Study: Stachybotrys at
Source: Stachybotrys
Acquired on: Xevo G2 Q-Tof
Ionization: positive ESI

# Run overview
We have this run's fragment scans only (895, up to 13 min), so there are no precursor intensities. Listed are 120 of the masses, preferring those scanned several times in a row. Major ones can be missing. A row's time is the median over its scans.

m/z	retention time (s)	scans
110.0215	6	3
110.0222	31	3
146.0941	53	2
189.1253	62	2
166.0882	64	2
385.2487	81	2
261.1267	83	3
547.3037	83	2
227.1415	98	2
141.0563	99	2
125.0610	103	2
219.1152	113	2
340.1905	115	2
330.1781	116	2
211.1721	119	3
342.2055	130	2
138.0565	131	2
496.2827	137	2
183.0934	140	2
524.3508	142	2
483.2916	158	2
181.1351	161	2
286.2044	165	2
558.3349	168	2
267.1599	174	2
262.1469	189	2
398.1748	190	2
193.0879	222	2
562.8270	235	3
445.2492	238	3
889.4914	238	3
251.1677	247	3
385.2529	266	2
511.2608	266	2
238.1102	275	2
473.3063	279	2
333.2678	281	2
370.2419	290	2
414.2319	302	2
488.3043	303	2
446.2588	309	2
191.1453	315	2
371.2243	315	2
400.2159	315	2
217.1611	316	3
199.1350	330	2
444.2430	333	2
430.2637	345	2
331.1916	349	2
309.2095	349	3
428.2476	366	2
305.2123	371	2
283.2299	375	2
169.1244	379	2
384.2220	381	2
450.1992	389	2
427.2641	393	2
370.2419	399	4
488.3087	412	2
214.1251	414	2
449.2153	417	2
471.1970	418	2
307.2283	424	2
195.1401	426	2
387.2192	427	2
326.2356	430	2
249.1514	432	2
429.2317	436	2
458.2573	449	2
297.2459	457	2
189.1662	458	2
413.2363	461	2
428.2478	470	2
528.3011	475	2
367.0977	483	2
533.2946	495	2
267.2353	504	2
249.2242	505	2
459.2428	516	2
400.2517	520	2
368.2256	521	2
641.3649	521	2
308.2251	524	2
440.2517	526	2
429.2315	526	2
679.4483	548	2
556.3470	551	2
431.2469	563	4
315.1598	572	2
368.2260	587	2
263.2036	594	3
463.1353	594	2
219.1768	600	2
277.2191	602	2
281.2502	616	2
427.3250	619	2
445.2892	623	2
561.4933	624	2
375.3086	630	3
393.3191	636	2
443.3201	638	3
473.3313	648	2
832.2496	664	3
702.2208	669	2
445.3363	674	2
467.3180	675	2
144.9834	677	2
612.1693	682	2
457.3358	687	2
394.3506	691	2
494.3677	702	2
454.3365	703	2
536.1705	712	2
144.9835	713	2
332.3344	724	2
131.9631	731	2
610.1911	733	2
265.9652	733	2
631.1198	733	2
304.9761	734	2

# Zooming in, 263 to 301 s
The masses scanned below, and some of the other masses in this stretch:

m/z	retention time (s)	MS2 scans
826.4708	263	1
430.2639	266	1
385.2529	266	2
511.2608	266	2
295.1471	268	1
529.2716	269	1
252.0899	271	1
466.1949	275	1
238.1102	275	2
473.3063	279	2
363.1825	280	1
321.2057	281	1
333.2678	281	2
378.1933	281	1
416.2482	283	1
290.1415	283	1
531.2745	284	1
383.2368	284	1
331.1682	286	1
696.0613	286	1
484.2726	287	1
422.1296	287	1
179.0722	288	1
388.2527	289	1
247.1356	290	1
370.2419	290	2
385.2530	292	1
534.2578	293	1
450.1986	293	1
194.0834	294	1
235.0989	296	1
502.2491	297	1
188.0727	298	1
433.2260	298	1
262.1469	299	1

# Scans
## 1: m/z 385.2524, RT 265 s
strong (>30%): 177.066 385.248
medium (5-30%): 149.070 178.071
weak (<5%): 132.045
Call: Likely formula C23H32N2O3 ([M+H]+, ion C23H33N2O3+).
Peaks:
385.248 C23H33N2O3+ (precursor)
177.066 C9H9N2O2+
149.070 C8H9N2O+
Possible structures for C23H32N2O3 [M+H]+ (probability):
CC1CCC2C(C)(C)C(O)CCC2(C)C12Cc1c(O)cc3c(c1O2)C(N)=NC3 (0.13)
CC1CCC2C(C)(C)C(O)CCC2(C)C12Cc1c(O)cc3c(c1O2)CNC3=N (0.05)
not listed (0.82)

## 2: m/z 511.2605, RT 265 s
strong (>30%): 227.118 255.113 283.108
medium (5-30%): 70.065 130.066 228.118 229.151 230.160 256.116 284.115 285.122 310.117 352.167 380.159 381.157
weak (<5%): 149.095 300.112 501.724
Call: Likely formula C27H34N4O6 ([M+H]+, ion C27H35N4O6+).
Peaks:
380.159 C21H22N3O4+
310.117 C17H16N3O3+
285.122 C16H17N2O3+
283.108 C16H15N2O3+
255.113 C15H15N2O2+
228.118 C6H18N3O6+
227.118 C14H15N2O+
149.095 C10H13O+
130.066 C9H8N+
70.065 C4H8N+

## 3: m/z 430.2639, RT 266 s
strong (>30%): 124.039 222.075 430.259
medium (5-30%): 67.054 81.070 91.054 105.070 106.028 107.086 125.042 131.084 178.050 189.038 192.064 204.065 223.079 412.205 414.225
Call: Ion formula probably C25H36NO5+.
Peaks:
430.259 C25H36NO5+ (precursor)
414.225 C24H32NO5+ (CH4 lost)
222.075 C11H12NO4+
204.065 C11H10NO3+
192.064 C10H10NO3+
178.050 C9H8NO3+
124.039 C6H6NO2+
107.086 C8H11+
106.028 C6H4NO+
105.070 C8H9+
91.054 C7H7+
81.070 C6H9+
67.054 C5H7+

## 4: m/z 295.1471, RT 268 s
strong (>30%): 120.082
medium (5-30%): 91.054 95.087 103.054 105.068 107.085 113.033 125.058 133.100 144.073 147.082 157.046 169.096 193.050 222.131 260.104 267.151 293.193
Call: Likely formula C18H18N2O2 ([M+H]+, ion C18H19N2O2+). This scan alone may not settle the call.
Peaks:
169.096 C8H13N2O2+
133.100 C10H13+
120.082 C8H10N+
107.085 C8H11+
103.054 C8H7+
91.054 C7H7+

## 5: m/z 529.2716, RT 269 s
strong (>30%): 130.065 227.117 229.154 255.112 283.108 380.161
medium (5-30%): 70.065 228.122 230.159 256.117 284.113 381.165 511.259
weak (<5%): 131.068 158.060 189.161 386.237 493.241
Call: Ion formula probably C27H37N4O7+. Another ion of the same compound would help confirm this.
Peaks:
283.108 C16H15N2O3+
255.112 C15H15N2O2+
229.154 C11H21N2O3+
227.117 C14H15N2O+
130.065 C9H8N+
70.065 C4H8N+

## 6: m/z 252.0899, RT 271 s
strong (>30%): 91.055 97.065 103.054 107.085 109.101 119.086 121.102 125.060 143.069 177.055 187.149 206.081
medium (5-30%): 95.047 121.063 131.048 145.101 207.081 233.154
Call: Likely formula C12H13NO5 ([M+H]+, ion C12H14NO5+).
Peaks:
206.081 C11H12NO3+ (CH2O2 lost)
177.055 C10H9O3+ (C2H5NO2 lost)
145.101 C11H13+
131.048 C9H7O+
125.060 C7H9O2+
121.102 C9H13+
119.086 C9H11+
107.085 C8H11+
103.054 C8H7+
97.065 C6H9O+
91.055 C7H7+
Possible structures for C12H13NO5 [M+H]+ (probability):
Prolipyrone C, CC(=CC(=O)NCC(=O)O)c1ccc(C)c(=O)o1 (0.14)
not listed (0.86)

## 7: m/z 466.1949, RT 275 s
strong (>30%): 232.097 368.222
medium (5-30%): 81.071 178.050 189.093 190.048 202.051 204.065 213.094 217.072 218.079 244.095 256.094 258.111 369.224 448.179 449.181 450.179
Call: Ion formula probably C23H32NO7S+.
Peaks:
448.179 C23H30NO6S+ (H2O lost)
368.222 C23H30NO3+ (H2O4S lost)
258.111 C15H16NO3+
256.094 C15H14NO3+
244.095 C14H14NO3+
232.097 C13H14NO3+
213.094 C11H17O2S+
204.065 C11H10NO3+
202.051 C11H8NO3+
190.048 C10H8NO3+
189.093 C9H17O2S+
178.050 C9H8NO3+

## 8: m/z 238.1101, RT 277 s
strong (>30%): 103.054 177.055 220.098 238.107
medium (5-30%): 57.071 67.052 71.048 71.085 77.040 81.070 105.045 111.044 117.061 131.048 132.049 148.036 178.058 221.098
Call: Ion formula probably C12H16NO4+.
Peaks:
238.107 C12H16NO4+ (precursor)
177.055 C10H9O3+ (C2H7NO lost)
131.048 C9H7O+
111.044 C6H7O2+
103.054 C8H7+
81.070 C6H9+
71.085 C5H11+
71.048 C4H7O+

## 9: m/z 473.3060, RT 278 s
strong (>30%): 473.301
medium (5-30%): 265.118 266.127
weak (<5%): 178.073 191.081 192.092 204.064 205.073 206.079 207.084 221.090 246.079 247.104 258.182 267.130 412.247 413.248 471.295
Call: Ion formula probably C27H41N2O5+.
Peaks:
412.247 C25H34NO4+ (C2H7NO lost)
266.127 C13H18N2O4+•
265.118 C13H17N2O4+
204.064 C11H10NO3+
191.081 C10H11N2O2+
178.073 C9H10N2O2+•

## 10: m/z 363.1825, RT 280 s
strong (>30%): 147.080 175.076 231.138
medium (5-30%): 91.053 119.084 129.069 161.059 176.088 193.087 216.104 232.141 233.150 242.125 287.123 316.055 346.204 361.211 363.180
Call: Composition C20H27O6+; not identified further.
Peaks:
363.180 C20H27O6+ (precursor)
231.138 C15H19O2+
193.087 C11H13O3+
175.076 C11H11O2+
161.059 C10H9O2+
147.080 C10H11O+
129.069 C10H9+

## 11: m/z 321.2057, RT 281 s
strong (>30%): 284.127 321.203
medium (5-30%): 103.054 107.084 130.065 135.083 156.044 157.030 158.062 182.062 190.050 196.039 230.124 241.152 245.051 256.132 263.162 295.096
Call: Small ions: 130.065 C9H8N+, 103.054 C8H7+.

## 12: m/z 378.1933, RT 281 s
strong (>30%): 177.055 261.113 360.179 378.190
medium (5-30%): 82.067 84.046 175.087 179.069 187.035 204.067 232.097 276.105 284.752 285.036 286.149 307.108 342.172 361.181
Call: Ion formula probably C20H28NO6+.

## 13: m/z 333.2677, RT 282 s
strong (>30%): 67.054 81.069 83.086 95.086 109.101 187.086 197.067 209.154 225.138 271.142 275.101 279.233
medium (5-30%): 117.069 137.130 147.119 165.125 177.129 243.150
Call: Likely formula C18H36O5 ([M+H]+, ion C18H37O5+). Much of the strong signal is not assigned to this ion.

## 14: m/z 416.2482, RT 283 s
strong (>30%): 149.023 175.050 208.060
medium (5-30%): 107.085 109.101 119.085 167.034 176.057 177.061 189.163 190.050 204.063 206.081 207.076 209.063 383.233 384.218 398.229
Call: Precursor loses CH4O to 384.218. Small ions: 119.085 C9H11+, 109.101 C8H13+, 107.085 C8H11+.

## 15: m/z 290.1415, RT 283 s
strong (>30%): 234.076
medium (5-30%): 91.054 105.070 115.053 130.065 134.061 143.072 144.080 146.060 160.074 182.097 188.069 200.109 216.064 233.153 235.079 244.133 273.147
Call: Likely formula C16H19NO4 ([M+H]+, ion C16H20NO4+).
Peaks:
244.133 C15H18NO2+ (CH2O2 lost)
234.076 C12H12NO4+ (C4H8 lost)
216.064 C12H10NO3+ (C4H10O lost)
188.069 C11H10NO2+
182.097 C13H12N+
146.060 C9H8NO+
144.080 C10H10N+
143.072 C10H9N+•
134.061 C8H8NO+
130.065 C9H8N+
115.053 C9H7+
105.070 C8H9+
91.054 C7H7+

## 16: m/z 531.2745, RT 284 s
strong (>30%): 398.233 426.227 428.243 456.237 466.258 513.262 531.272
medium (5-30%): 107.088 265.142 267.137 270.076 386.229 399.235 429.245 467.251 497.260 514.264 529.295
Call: Precursor loses CH2O2 + H2O to 467.251, C2H5NO2 to 456.237. Tentative formulas, best first: C28H39N2O8+, score 0.45; C26H40N2NaO8+, score 0.19.

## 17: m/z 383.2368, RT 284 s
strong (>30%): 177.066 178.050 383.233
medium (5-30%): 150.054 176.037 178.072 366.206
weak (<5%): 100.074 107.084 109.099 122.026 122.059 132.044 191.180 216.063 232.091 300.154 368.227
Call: Likely formula C23H30N2O3 ([M+H]+, ion C23H31N2O3+). Likely class: Isoindoles and derivatives.
Peaks:
383.233 C23H31N2O3+ (precursor)
366.206 C23H28NO3+ (NH3 lost)
178.050 C9H8NO3+
177.066 C9H9N2O2+
150.054 C8H8NO2+
132.044 C8H6NO+
Possible structures for C23H30N2O3 [M+H]+ (probability):
CC1CCC2C(C)(C)C(=O)CCC2(C)C12Cc1c(O)cc3c(c1O2)C(N)=NC3 (in silico) (0.08)
CC1CCC2C(C)(C)C(=O)CCC2(C)C12Cc1c(O)cc3c(c1O2)CNC3=N (in silico) (0.05)
not listed (0.87)

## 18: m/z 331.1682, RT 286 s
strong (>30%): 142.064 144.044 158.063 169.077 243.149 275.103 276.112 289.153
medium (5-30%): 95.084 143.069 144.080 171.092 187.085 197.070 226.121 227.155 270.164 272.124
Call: Likely formula C18H22N2O4 ([M+H]+, ion C18H23N2O4+).
Peaks:
289.153 C16H21N2O3+ (C2H2O lost)
275.103 C14H15N2O4+ (C4H8 lost)
243.149 C15H19N2O+ (C3H4O3 lost)
227.155 C15H19N2+
226.121 C15H16NO+
197.070 C12H9N2O+
171.092 C11H11N2+
144.080 C10H10N+
144.044 C9H6NO+
142.064 C10H8N+

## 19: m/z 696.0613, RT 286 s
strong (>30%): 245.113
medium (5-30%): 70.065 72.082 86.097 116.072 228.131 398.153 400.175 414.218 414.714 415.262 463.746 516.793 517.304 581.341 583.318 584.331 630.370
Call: Small ions: 86.097 C5H12N+, 72.082 C4H10N+, 70.065 C4H8N+.

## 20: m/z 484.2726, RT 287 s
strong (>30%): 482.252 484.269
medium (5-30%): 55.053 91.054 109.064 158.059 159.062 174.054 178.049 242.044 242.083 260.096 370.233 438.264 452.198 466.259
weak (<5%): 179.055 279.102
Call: Precursor loses H2O to 466.259, CH2O2 to 438.264. Small ions: 91.054 C7H7+, 55.053 C4H7+.

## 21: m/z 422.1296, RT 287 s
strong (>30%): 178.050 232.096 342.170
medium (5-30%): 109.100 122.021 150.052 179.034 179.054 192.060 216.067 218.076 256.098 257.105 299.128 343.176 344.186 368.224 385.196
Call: Tentative formulas, best first: C20H24NO7S+, score 0.18.

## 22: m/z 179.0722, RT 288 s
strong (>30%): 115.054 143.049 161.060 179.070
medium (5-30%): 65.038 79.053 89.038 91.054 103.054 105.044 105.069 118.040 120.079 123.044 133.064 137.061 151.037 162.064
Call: Composition C10H11O3+; not identified further.
Peaks:
179.070 C10H11O3+ (precursor)
161.060 C10H9O2+ (H2O lost)
143.049 C10H7O+ (2 H2O lost)
133.064 C9H9O+ (CH2O2 lost)
123.044 C7H7O2+ (C3H4O lost)
115.054 C9H7+ (CH2O2 + H2O lost)
105.069 C8H9+ (C2H2O3 lost)
103.054 C8H7+ (C2H4O3 lost)
91.054 C7H7+ (C3H4O3 lost)
89.038 C7H5+ (C3H6O3 lost)
79.053 C6H7+
65.038 C5H5+

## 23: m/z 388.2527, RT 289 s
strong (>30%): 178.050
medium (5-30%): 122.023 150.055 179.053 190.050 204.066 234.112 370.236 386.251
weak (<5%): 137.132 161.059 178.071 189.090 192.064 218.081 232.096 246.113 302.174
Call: Likely formula C23H33NO4 ([M+H]+, ion C23H34NO4+). Likely class: Prenol lipids.
Peaks:
370.236 C23H32NO3+ (H2O lost)
246.113 C14H16NO3+
234.112 C13H16NO3+
204.066 C11H10NO3+
190.050 C10H8NO3+
189.090 C12H13O2+
178.050 C9H8NO3+
161.059 C10H9O2+
150.055 C8H8NO2+
137.132 C10H17+
122.023 C6H4NO2+

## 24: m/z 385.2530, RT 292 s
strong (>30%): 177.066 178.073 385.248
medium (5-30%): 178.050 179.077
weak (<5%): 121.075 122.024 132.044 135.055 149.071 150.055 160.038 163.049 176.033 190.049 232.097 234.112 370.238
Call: Likely formula C23H32N2O3 ([M+H]+, ion C23H33N2O3+).
Peaks:
385.248 C23H33N2O3+ (precursor)
234.112 C13H16NO3+
232.097 C13H14NO3+
190.049 C10H8NO3+
178.073 C9H10N2O2+•
178.050 C9H8NO3+
177.066 C9H9N2O2+
176.033 C9H6NO3+
163.049 C8H7N2O2+
160.038 C9H6NO2+
150.055 C8H8NO2+
149.071 C8H9N2O+
135.055 C7H7N2O+
132.044 C8H6NO+
122.024 C6H4NO2+
Possible structures for C23H32N2O3 [M+H]+ (probability):
CC1CCC2C(C)(C)C(O)CCC2(C)C12Cc1c(O)cc3c(c1O2)CNC3=N (0.20)
CC1CCC2C(C)(C)C(O)CCC2(C)C12Cc1c(O)cc3c(c1O2)C(N)=NC3 (0.18)
not listed (0.62)

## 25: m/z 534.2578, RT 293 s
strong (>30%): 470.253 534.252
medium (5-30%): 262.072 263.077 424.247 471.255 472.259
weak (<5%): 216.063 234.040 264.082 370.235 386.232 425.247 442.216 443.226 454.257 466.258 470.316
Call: Ion formula probably C28H40NO7S+.
Peaks:
534.252 C28H40NO7S+ (precursor)
470.253 C27H36NO6+ (CH4OS lost)
424.247 C26H34NO4+
262.072 C13H12NO5+

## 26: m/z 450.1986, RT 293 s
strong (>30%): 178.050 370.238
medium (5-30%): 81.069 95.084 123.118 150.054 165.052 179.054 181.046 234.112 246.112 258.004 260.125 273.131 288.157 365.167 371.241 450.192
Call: Likely formula C23H31NO6S ([M+H]+, ion C23H32NO6S+).
Peaks:
450.192 C23H32NO6S+ (precursor)
370.238 C23H32NO3+ (SO3 lost)
365.167 C19H27NO4S+•
288.157 C17H22NO3+
258.004 C9H8NO6S+
246.112 C14H16NO3+
234.112 C13H16NO3+
178.050 C9H8NO3+
150.054 C8H8NO2+
81.069 C6H9+

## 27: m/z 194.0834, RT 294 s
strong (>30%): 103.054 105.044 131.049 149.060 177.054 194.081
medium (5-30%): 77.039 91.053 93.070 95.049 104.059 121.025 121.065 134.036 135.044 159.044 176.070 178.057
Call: Composition C10H12NO3+; not identified further.
Peaks:
194.081 C10H12NO3+ (precursor)
177.054 C10H9O3+ (NH3 lost)
176.070 C10H10NO2+ (H2O lost)
159.044 C10H7O2+ (H2O + NH3 lost)
149.060 C9H9O2+ (CH3NO lost)
135.044 C8H7O2+ (C2H5NO lost)
131.049 C9H7O+ (CH5NO2 lost)
121.065 C8H9O+ (C2H3NO2 lost)
103.054 C8H7+ (C2H5NO3 lost)
95.049 C6H7O+ (C4H5NO2 lost)
93.070 C7H9+
91.053 C7H7+
77.039 C6H5+

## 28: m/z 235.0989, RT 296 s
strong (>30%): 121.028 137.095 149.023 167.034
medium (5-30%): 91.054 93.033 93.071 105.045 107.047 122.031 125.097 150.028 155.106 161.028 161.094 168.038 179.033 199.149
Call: Composition C13H15O4+; not identified further.
Peaks:
179.033 C9H7O4+ (C4H8 lost)
167.034 C8H7O4+ (C5H8 lost)
149.023 C8H5O3+ (C5H10O lost)
137.095 C9H13O+ (C4H2O3 lost)
121.028 C7H5O2+
93.071 C7H9+
93.033 C6H5O+
91.054 C7H7+

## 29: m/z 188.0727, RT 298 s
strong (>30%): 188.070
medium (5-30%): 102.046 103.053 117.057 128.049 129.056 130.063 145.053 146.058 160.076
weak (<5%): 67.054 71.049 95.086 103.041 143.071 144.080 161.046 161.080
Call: Composition C11H10NO2+; not identified further.
Peaks:
188.070 C11H10NO2+ (precursor)
161.046 C9H7NO2+•
160.076 C10H10NO+ (CO lost)
145.053 C9H7NO+•
144.080 C10H10N+ (CO2 lost)
128.049 C9H6N+ (C2H4O2 lost)
117.057 C8H7N+•
103.053 C8H7+ (C3H3NO2 lost)
103.041 C7H5N+•
102.046 C8H6+•
67.054 C5H7+

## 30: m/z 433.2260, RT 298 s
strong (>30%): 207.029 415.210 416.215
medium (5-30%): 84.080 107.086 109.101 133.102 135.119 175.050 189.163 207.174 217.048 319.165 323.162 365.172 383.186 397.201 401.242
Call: Precursor loses H2O to 415.210, 2 H2O to 397.201. Small ions: 133.102 C10H13+, 109.101 C8H13+, 107.086 C8H11+, 84.080 C5H10N+.

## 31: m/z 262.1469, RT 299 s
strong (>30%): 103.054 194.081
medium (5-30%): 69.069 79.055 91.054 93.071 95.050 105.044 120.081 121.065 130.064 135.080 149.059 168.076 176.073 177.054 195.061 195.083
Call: Likely formula C15H19NO3 ([M+H]+, ion C15H20NO3+).
Peaks:
194.081 C10H12NO3+ (C5H8 lost)
177.054 C10H9O3+ (C5H11N lost)
149.059 C9H9O2+
135.080 C9H11O+
130.064 C9H8N+
121.065 C8H9O+
120.081 C8H10N+
103.054 C8H7+
95.050 C6H7O+
93.071 C7H9+
91.054 C7H7+
79.055 C6H7+
69.069 C5H9+
Possible structures for C15H19NO3 [M+H]+ (probability):
Zinnimidine, COc1c(C)c(OCC=C(C)C)cc2c1CN=C2O (0.32)
4-(3-cyclopentyloxy-4-hydroxyphenyl)pyrrolidin-2-one, O=C1CC(c2ccc(O)c(OC3CCCC3)c2)CN1 (in silico) (0.05)
not listed (0.63)

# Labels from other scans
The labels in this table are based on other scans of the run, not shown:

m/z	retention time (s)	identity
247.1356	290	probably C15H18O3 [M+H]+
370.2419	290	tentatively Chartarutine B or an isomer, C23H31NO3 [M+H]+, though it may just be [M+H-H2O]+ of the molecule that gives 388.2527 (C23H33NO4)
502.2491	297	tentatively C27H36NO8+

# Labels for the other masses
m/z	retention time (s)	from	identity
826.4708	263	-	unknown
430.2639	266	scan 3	tentatively C25H36NO5+
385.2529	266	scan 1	probably C23H32N2O3 [M+H]+
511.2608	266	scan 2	probably C27H34N4O6 [M+H]+
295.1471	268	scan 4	probably C18H18N2O2 [M+H]+
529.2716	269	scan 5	tentatively C27H37N4O7+
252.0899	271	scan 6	probably C12H13NO5 [M+H]+
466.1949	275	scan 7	tentatively C23H32NO7S+
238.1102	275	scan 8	tentatively C12H16NO4+
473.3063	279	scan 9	tentatively C27H41N2O5+
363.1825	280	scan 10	C20H27O6+
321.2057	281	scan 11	unknown
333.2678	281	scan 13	probably C18H36O5 [M+H]+ (the spectrum may be mixed)
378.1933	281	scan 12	tentatively C20H28NO6+
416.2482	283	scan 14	unknown
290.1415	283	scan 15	probably C16H19NO4 [M+H]+
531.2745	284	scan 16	unknown
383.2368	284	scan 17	probably C23H30N2O3 [M+H]+
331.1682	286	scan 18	probably C18H22N2O4 [M+H]+
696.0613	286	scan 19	unknown
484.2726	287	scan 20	unknown
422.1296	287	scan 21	unknown
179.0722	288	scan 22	C10H11O3+
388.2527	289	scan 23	probably C23H33NO4 [M+H]+
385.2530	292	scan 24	probably C23H32N2O3 [M+H]+
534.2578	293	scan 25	tentatively C28H40NO7S+
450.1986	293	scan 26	probably C23H31NO6S [M+H]+
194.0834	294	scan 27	C10H12NO3+
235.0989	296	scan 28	C13H15O4+
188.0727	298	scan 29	C11H10NO2+
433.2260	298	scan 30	unknown
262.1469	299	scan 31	probably C15H19NO3 [M+H]+